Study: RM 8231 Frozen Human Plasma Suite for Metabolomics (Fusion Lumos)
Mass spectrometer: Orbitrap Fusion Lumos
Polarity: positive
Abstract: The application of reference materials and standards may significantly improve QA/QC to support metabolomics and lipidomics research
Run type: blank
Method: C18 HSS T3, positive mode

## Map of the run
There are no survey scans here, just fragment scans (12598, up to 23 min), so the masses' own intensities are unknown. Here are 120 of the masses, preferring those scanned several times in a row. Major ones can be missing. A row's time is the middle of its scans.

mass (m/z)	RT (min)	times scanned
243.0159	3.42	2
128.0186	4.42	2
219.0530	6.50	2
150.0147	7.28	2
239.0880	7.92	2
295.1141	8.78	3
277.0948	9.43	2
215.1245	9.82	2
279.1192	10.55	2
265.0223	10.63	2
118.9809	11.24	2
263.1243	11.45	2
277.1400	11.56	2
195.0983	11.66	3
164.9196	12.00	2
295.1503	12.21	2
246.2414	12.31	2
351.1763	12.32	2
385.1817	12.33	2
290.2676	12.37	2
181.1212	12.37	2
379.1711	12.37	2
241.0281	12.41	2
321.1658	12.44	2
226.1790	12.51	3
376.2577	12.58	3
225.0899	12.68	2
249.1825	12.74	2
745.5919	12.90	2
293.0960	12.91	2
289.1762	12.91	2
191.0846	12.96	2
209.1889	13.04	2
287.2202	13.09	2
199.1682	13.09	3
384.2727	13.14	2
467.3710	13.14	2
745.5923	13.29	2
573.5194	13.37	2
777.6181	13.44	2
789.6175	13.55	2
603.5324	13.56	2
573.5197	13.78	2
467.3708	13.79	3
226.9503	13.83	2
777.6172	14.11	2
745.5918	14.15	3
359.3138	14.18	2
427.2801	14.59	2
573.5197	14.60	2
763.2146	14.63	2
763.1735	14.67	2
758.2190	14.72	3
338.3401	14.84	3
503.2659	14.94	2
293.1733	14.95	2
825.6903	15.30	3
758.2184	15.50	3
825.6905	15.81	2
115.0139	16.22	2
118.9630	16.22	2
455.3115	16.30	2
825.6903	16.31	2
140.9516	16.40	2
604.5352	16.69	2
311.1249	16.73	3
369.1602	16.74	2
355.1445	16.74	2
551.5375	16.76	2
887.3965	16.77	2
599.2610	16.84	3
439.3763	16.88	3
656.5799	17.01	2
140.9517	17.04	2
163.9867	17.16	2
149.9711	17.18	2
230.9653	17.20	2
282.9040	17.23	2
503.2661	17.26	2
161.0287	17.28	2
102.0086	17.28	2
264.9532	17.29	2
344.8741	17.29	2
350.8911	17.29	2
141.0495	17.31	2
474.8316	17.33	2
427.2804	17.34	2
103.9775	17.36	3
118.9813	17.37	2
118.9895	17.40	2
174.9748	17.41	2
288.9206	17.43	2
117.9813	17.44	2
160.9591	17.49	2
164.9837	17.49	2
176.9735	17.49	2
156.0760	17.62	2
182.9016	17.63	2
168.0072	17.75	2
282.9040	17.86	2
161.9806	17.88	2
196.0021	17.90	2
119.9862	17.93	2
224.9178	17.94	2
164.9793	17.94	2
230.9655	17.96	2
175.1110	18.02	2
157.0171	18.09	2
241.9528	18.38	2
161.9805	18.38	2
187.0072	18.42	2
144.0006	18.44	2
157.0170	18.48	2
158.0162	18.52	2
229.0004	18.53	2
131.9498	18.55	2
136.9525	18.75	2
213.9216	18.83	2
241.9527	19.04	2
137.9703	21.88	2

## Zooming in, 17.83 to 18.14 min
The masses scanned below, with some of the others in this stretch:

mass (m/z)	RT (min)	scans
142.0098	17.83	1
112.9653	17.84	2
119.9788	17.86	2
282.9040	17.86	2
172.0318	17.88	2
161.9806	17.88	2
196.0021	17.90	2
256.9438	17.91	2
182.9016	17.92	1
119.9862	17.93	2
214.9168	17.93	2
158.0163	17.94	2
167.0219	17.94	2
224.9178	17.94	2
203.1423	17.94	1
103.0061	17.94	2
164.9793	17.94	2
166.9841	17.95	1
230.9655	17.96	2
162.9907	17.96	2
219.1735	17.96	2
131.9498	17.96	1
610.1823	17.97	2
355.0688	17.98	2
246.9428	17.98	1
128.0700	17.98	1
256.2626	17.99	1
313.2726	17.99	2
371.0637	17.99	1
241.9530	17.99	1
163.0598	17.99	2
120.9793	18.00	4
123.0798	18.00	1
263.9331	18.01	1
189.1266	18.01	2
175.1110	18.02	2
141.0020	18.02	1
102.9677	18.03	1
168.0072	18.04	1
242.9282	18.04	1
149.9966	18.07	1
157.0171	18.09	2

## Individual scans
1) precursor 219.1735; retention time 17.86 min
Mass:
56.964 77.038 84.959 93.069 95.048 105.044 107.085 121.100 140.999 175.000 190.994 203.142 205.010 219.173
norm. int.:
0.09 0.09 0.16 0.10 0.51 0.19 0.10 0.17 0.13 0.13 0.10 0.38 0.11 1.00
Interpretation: The ion is C15H23O+.
Possible structures (probability):
3,5-Di-tert-butyl-4-hydroxybenzyl alcohol, CC(C)(C)c1cc(CO)cc(C(C)(C)C)c1O as [M+H-H2O]+ 0.19
Muurolladie-3-One, CC1=CC2C(CC1=O)C(C)=CCC2C(C)C as [M+H]+ 0.04
other 0.77
Peak formulas, by exact mass:
m/z 77.038 C6H5+ (loss of C9H18O)
m/z 93.069 C7H9+ (loss of C8H14O)
m/z 95.048 C6H7O+ (loss of C9H16)
m/z 107.085 C8H11+ (loss of C7H12O)
m/z 121.100 C9H13+ (loss of C6H10O)
m/z 203.142 C14H19O+ (loss of CH4)
m/z 219.173 precursor

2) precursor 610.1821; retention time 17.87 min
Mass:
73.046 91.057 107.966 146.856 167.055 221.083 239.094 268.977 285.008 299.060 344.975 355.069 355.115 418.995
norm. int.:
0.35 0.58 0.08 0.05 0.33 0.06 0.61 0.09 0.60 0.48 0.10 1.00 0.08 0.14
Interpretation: Likely siloxane background ion.

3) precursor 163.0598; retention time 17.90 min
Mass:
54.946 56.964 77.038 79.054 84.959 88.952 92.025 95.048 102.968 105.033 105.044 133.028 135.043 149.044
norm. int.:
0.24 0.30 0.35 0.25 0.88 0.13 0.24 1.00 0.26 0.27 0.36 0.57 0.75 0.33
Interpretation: Ion formula probably C6H11O5+. Another ion of the same compound would help confirm this.

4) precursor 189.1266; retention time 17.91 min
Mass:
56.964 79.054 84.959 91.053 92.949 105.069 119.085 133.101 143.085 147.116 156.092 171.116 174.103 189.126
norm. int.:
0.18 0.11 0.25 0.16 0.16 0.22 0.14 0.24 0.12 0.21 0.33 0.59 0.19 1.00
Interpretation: The ion is C13H17O+.
Peak formulas, by exact mass:
m/z 79.054 C6H7+ (loss of C7H10O)
m/z 91.053 C7H7+ (loss of C6H10O)
m/z 105.069 C8H9+ (loss of C5H8O)
m/z 119.085 C9H11+ (loss of C4H6O)
m/z 133.101 C10H13+ (loss of C3H4O)
m/z 143.085 C11H11+ (loss of C2H6O)
m/z 147.116 C11H15+ (loss of C2H2O)
m/z 156.092 C12H12+•
m/z 171.116 C13H15+ (loss of H2O)
m/z 174.103 C12H14O+•
m/z 189.126 precursor

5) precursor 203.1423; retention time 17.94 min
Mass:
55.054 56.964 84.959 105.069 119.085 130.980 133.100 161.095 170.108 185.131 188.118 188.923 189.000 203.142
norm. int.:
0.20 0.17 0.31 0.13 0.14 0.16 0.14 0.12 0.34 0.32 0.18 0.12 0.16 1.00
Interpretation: The ion is C14H19O+.
Possible structures for C14H18O [M+H]+ (probability):
Jasminaldehyde, CCCCCC(C=O)=Cc1ccccc1 0.28
CC1=CC(=C2CCCC2C)C=C(C)C1=O 0.03
other 0.69
Peak formulas, by exact mass:
m/z 55.054 C4H7+ (loss of C10H12O)
m/z 105.069 C8H9+ (loss of C6H10O)
m/z 119.085 C9H11+ (loss of C5H8O)
m/z 133.100 C10H13+ (loss of C4H6O)
m/z 161.095 C11H13O+ (loss of C3H6)
m/z 170.108 C13H14+•
m/z 185.131 C14H17+ (loss of H2O)
m/z 188.118 C13H16O+•
m/z 203.142 precursor

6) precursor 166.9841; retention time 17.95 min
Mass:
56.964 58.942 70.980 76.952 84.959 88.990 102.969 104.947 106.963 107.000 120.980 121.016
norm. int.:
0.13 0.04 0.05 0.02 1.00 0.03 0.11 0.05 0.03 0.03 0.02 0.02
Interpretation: Likely inorganic or metal-containing ion.

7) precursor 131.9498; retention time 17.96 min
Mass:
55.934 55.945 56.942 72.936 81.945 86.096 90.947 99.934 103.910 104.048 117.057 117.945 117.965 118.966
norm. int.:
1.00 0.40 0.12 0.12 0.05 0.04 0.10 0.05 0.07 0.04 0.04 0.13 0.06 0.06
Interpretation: Likely inorganic or metal-containing ion.

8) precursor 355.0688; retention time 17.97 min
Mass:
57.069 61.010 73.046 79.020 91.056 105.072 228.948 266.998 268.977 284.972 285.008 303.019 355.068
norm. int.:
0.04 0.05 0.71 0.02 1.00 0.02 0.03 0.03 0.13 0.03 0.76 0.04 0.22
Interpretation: Likely siloxane background ion.

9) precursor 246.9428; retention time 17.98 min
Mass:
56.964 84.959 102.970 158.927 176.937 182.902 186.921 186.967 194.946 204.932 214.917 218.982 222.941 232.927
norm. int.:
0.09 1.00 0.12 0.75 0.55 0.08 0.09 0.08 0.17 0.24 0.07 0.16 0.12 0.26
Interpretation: Likely inorganic or metal-containing ion.

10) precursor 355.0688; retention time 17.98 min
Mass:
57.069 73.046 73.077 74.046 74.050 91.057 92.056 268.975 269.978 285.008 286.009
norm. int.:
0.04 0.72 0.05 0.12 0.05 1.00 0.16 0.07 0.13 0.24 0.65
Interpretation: Likely metal adduct ion. A better scan would help confirm this.

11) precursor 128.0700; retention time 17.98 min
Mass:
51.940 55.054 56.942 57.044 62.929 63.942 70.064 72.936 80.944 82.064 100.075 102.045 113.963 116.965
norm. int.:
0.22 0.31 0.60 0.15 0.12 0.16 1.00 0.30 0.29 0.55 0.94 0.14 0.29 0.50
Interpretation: Mass differences fit CO to 100.075, CH2O2 to 82.064. Low-mass fragments fit 82.064 C5H8N+, 70.064 C4H8N+, 57.044 C2H5N2+, 55.054 C4H7+. No confident formula. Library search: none.

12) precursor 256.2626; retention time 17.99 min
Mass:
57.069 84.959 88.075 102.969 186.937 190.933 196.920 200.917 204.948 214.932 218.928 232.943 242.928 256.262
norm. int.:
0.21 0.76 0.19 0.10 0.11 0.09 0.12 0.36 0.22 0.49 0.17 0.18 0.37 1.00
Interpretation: The ion is C16H34NO+. Much of the strong signal is not assigned to this ion.

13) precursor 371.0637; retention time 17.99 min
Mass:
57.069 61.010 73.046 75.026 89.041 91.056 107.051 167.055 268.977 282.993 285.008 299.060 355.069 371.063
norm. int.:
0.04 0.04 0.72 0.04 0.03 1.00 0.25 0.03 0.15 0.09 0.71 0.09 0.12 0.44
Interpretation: Likely siloxane background ion.

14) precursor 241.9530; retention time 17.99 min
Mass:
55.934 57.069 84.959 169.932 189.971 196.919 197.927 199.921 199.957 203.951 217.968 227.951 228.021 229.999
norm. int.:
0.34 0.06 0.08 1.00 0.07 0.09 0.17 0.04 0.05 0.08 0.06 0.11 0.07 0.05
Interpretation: Likely inorganic or metal-containing ion.

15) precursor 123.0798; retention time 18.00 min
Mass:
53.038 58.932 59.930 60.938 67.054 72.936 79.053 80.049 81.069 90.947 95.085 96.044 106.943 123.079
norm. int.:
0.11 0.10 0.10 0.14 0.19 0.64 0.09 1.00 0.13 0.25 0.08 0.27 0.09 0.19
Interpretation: Ion formula probably C8H11O+. A better scan would help confirm this. Much of the strong signal is not assigned to this ion.

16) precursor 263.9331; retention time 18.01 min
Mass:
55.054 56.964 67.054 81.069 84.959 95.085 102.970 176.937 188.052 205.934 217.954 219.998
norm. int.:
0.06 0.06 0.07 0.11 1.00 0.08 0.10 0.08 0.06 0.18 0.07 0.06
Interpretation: Low-mass fragments fit 55.054 C4H7+. No confident formula. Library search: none.

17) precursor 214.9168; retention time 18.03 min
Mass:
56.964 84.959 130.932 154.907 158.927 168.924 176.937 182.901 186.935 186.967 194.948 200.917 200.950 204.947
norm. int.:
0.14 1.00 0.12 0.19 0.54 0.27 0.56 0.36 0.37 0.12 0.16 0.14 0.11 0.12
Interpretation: Likely inorganic or metal-containing ion.

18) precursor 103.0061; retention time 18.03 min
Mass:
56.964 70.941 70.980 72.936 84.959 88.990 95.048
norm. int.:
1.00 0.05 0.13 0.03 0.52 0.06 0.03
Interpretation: Likely inorganic or metal-containing ion.

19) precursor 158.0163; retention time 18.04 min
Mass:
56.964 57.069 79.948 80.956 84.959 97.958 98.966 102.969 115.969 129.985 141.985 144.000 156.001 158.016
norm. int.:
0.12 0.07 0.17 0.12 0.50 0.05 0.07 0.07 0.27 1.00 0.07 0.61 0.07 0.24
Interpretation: Likely inorganic or metal-containing ion.

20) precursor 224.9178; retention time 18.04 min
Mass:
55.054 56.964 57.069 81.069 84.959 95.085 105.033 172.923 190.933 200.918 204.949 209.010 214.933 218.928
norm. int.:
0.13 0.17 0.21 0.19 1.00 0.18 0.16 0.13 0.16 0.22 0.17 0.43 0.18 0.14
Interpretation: No confident formula. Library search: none.

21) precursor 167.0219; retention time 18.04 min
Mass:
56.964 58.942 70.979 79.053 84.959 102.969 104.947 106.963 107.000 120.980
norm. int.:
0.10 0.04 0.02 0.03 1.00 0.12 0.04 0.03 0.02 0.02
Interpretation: Likely inorganic or metal-containing ion.

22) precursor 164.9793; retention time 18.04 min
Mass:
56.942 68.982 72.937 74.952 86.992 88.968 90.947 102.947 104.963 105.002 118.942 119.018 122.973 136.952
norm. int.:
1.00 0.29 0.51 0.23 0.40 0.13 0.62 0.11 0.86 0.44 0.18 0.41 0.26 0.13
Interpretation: Likely inorganic or metal-containing ion.

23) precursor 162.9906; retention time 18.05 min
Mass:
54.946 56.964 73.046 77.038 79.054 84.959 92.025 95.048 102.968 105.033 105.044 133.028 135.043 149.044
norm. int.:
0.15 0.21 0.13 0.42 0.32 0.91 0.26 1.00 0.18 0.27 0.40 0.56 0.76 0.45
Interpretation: Reads as calcium adduct ion (CaC3H7O5+).

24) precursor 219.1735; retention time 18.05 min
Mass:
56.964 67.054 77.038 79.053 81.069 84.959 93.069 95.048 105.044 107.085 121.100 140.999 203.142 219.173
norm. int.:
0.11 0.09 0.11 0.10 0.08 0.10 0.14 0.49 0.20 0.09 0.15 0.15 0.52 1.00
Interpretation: The ion is C15H23O+.
Possible structures (probability):
3,5-Di-tert-butyl-4-hydroxybenzyl alcohol, CC(C)(C)c1cc(CO)cc(C(C)(C)C)c1O as [M+H-H2O]+ 0.19
Muurolladie-3-One, CC1=CC2C(CC1=O)C(C)=CCC2C(C)C as [M+H]+ 0.04
other 0.77
Peak formulas, by exact mass:
m/z 67.054 C5H7+ (loss of C10H16O)
m/z 77.038 C6H5+ (loss of C9H18O)
m/z 79.053 C6H7+ (loss of C9H16O)
m/z 81.069 C6H9+ (loss of C9H14O)
m/z 93.069 C7H9+ (loss of C8H14O)
m/z 95.048 C6H7O+ (loss of C9H16)
m/z 107.085 C8H11+ (loss of C7H12O)
m/z 121.100 C9H13+ (loss of C6H10O)
m/z 203.142 C14H19O+ (loss of CH4)
m/z 219.173 precursor

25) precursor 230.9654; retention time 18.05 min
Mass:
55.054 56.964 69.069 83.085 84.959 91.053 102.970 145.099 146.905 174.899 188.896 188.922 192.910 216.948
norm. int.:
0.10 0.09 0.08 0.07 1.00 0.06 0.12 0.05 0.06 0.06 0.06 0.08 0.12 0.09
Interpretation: Likely inorganic or metal-containing ion.

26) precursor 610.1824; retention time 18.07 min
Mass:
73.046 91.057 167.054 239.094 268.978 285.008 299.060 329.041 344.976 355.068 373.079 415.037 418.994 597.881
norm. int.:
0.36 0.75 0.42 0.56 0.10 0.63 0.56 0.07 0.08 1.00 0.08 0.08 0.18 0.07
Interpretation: Likely siloxane background ion.

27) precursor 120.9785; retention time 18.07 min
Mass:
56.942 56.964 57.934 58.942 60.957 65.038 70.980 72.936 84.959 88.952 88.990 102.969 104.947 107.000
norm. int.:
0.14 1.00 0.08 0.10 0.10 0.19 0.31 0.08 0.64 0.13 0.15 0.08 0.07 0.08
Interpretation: Likely inorganic or metal-containing ion. A better scan would help confirm this.

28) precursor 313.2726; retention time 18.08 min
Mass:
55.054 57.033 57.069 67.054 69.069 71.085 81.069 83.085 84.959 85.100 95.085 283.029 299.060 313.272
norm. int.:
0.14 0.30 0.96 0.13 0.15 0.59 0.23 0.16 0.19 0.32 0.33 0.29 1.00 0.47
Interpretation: The ion is C19H37O3+. Class: Glycerolipids.
Peak formulas, by exact mass:
m/z 55.054 C4H7+
m/z 57.033 C3H5O+
m/z 57.069 C4H9+
m/z 67.054 C5H7+
m/z 69.069 C5H9+
m/z 71.085 C5H11+
m/z 81.069 C6H9+
m/z 83.085 C6H11+
m/z 85.100 C6H13+
m/z 95.085 C7H11+
m/z 313.272 precursor

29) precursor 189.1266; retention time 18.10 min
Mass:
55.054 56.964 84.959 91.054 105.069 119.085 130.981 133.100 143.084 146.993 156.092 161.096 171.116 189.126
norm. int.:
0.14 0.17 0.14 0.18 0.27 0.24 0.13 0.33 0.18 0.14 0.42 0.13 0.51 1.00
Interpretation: The ion is C13H17O+.
Peak formulas, by exact mass:
m/z 55.054 C4H7+ (loss of C9H10O)
m/z 91.054 C7H7+ (loss of C6H10O)
m/z 105.069 C8H9+ (loss of C5H8O)
m/z 119.085 C9H11+ (loss of C4H6O)
m/z 133.100 C10H13+ (loss of C3H4O)
m/z 143.084 C11H11+ (loss of C2H6O)
m/z 156.092 C12H12+•
m/z 171.116 C13H15+ (loss of H2O)
m/z 189.126 precursor

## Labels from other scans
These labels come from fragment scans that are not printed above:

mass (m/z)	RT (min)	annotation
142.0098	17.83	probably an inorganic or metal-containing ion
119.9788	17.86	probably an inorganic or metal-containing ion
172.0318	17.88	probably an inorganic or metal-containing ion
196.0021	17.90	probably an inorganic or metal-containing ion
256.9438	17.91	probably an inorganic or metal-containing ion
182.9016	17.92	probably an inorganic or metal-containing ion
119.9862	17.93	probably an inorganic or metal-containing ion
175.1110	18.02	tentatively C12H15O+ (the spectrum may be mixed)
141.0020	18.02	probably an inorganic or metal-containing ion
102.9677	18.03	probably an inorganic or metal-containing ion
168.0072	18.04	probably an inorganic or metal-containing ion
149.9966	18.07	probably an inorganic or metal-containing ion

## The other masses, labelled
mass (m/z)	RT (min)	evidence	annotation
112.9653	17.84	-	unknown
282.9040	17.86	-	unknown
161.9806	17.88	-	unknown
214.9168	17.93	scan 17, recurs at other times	probably an inorganic or metal-containing ion (perhaps background, or a peak's tail)
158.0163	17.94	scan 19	probably an inorganic or metal-containing ion
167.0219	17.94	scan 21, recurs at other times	probably an inorganic or metal-containing ion (perhaps background, or a peak's tail)
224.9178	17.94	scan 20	unknown
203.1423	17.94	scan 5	C14H19O+
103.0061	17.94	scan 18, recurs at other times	probably an inorganic or metal-containing ion (perhaps background, or a peak's tail)
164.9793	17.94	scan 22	probably an inorganic or metal-containing ion
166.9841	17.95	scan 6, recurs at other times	probably an inorganic or metal-containing ion (perhaps background, or a peak's tail)
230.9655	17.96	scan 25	probably an inorganic or metal-containing ion
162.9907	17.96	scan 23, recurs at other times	probably a calcium adduct ion (perhaps background, or a peak's tail)
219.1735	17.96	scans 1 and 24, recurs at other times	C15H23O+ (perhaps background, or a peak's tail)
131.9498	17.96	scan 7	probably an inorganic or metal-containing ion
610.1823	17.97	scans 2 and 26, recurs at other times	probably a siloxane background ion (perhaps background, or a peak's tail)
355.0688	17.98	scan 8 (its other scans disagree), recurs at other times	probably a siloxane background ion (perhaps background, or a peak's tail)
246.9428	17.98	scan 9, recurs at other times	probably an inorganic or metal-containing ion (perhaps background, or a peak's tail)
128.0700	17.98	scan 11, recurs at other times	unknown (perhaps background, or a peak's tail)
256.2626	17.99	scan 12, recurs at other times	probably C16H34NO+ (the spectrum may be mixed) (perhaps background, or a peak's tail)
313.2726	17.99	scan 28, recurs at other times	C19H37O3+ (perhaps background, or a peak's tail)
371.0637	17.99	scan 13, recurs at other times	probably a siloxane background ion (perhaps background, or a peak's tail)
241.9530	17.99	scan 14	probably an inorganic or metal-containing ion
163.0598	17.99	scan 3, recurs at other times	tentatively C6H11O5+ (perhaps background, or a peak's tail)
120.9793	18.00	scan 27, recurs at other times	probably an inorganic or metal-containing ion (perhaps background, or a peak's tail)
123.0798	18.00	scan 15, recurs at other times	tentatively C8H11O+ (the spectrum may be mixed) (perhaps background, or a peak's tail)
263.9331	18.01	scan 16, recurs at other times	unknown (perhaps background, or a peak's tail)
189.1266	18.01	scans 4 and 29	C13H17O+
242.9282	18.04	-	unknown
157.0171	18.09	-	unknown